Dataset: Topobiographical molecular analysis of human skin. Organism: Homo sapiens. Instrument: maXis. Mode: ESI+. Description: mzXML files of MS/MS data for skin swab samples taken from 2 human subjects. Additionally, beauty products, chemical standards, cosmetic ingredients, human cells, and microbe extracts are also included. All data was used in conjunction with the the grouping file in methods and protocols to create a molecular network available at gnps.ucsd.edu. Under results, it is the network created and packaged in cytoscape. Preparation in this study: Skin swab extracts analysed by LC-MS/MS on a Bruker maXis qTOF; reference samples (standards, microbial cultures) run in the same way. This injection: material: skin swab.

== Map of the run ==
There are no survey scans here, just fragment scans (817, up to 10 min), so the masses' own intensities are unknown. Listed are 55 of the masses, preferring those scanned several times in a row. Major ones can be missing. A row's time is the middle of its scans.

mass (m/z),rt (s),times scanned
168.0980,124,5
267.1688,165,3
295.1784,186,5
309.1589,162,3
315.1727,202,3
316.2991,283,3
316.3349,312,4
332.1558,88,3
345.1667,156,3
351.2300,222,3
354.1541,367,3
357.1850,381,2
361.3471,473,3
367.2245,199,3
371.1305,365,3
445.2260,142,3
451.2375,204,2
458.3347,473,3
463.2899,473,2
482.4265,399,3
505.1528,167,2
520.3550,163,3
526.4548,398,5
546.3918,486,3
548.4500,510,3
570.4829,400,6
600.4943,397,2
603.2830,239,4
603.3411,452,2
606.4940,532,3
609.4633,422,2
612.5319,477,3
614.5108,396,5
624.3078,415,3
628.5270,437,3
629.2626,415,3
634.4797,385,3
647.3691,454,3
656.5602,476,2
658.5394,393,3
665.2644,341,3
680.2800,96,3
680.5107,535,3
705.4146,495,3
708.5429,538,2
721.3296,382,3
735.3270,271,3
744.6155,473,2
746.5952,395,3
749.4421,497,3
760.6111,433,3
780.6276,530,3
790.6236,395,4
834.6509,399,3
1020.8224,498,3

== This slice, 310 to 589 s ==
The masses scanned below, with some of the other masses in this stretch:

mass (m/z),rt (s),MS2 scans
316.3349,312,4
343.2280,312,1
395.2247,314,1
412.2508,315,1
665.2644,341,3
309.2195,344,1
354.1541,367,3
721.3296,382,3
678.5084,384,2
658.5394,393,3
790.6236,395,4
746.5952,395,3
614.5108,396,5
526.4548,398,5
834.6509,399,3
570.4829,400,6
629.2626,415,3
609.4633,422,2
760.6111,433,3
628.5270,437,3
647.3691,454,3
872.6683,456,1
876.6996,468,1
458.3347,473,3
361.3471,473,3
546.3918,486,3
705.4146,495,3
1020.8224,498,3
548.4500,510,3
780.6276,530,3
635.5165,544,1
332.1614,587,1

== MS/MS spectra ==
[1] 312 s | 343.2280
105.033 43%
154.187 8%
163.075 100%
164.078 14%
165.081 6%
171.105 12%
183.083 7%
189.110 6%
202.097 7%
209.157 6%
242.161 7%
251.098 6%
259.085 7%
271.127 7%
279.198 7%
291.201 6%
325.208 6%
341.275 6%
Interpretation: Tentative composition C22H31O3+.
Annotated peaks:
m/z 163.075 C10H11O2+
m/z 105.033 C7H5O+

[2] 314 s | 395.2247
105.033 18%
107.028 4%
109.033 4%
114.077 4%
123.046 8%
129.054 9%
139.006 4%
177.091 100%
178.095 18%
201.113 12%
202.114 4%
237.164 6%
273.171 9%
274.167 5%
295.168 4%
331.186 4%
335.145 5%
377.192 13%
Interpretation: Tentative composition C25H31O4+. This scan alone may not settle the call.
Annotated peaks:
m/z 295.168 C20H23O2+
m/z 237.164 C18H21+
m/z 201.113 C10H17O4+
m/z 177.091 C11H13O2+
m/z 129.054 C6H9O3+
m/z 105.033 C7H5O+

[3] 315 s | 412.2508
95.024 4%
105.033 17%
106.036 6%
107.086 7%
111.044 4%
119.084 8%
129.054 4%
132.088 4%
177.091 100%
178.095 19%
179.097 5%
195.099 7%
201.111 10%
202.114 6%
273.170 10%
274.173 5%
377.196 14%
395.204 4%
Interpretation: Tentative composition C25H34NO4+.
Annotated peaks:
m/z 201.111 C10H17O4+
m/z 195.099 C11H15O3+
m/z 177.091 C11H13O2+
m/z 119.084 C9H11+
m/z 107.086 C8H11+
m/z 105.033 C7H5O+

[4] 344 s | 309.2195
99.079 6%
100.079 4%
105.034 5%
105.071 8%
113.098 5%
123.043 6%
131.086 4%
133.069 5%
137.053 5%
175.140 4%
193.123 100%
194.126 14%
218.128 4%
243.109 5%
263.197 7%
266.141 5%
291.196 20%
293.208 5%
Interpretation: Tentative composition C17H29N2O3+. This scan alone may not settle the call.
Annotated peaks:
m/z 193.123 C12H17O2+
m/z 123.043 C7H7O2+
m/z 105.071 C8H9+
m/z 105.034 C7H5O+
m/z 99.079 C6H11O+

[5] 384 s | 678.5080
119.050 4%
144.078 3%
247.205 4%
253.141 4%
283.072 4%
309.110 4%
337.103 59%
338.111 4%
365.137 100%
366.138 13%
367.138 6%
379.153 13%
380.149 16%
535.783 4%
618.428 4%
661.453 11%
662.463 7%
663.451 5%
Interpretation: Tentative composition C36H73NO8P+. This scan alone may not settle the call.

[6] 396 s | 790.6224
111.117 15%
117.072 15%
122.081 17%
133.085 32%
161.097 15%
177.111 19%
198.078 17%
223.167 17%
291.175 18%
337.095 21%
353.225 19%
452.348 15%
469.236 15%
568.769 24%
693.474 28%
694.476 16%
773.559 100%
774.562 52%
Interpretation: Tentative composition C44H89NO8P+. This scan alone may not settle the call.

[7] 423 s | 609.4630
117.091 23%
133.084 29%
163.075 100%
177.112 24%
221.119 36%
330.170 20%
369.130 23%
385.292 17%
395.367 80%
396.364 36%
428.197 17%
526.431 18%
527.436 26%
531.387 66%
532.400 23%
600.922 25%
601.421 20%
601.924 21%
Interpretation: Tentative composition C34H66NaO7+. This ion alone may not settle the call.

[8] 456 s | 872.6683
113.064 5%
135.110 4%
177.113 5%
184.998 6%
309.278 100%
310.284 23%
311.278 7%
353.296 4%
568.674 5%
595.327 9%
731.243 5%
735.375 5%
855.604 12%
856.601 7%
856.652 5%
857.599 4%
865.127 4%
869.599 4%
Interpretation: Tentative composition C49H95NO9P+. This ion alone may not settle the call.
Annotated peaks:
m/z 309.278 C20H37O2+
m/z 184.998 C7H6O4P+

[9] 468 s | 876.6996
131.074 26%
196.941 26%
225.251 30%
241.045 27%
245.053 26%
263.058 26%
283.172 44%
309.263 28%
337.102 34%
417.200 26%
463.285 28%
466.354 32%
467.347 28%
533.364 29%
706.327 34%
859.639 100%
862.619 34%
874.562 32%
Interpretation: Tentative composition C56H94NO6+. This scan alone may not settle the call.

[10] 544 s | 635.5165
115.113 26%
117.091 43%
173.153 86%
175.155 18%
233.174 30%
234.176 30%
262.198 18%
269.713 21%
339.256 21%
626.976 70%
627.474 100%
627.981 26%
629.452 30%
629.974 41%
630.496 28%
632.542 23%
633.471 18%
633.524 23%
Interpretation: Tentative composition C39H71O6+. This scan alone may not settle the call.

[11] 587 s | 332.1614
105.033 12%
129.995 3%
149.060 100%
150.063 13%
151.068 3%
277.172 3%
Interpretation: Ion C16H27ClNO4+, likely [M+NH4]+ of C16H23ClO4; structure open. This scan alone may not settle the call.
Chance of each structure for C16H23ClO4 [M+NH4]+:
O=C(OCCOCCOCCCCCCl)c1ccccc1 (in silico): 17%
none of these: 83%
Annotated peaks:
m/z 149.060 C9H9O2+
m/z 105.033 C7H5O+

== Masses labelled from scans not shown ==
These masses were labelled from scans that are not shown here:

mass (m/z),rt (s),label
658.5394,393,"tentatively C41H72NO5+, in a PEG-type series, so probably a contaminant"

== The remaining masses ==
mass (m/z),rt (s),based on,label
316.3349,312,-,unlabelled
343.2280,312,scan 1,tentatively C22H31O3+
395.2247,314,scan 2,tentatively C25H31O4+
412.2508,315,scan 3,tentatively C25H34NO4+
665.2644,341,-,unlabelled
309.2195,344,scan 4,tentatively C17H29N2O3+
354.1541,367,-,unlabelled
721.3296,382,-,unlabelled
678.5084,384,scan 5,"tentatively C36H73NO8P+, in a PEG-type series, so probably a contaminant"
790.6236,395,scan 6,"tentatively C44H89NO8P+, in a PEG-type series, so probably a contaminant"
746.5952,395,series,"likely a PEG-type polymer or detergent, one of a series with steps of C2H4O"
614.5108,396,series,"likely a PEG-type polymer or detergent, one of a series with steps of C2H4O"
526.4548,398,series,"likely a PEG-type polymer or detergent, one of a series with steps of C2H4O"
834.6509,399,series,"likely a PEG-type polymer or detergent, one of a series with steps of C2H4O"
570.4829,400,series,"likely a PEG-type polymer or detergent, one of a series with steps of C2H4O"
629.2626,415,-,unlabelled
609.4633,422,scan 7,"tentatively C34H66NaO7+, in a PEG-type series, so probably a contaminant"
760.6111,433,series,"likely a PEG-type polymer or detergent, one of a series with steps of C2H4O"
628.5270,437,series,"likely a PEG-type polymer or detergent, one of a series with steps of C2H4O"
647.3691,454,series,"likely a PEG-type polymer or detergent, one of a series with steps of C2H4O"
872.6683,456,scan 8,tentatively C49H95NO9P+
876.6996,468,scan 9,"tentatively C56H94NO6+, in a PEG-type series, so probably a contaminant"
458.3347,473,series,"likely a PEG-type polymer or detergent, one of a series with steps of C2H4O"
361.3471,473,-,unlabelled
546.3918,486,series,"likely a PEG-type polymer or detergent, one of a series with steps of C2H4O"
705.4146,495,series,"likely a PEG-type polymer or detergent, one of a series with steps of C2H4O"
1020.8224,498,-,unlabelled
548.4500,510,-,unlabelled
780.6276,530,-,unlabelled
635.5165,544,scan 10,tentatively C39H71O6+
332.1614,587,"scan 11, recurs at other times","probably C16H23ClO4 [M+NH4]+ (perhaps background, or a peak's tail)"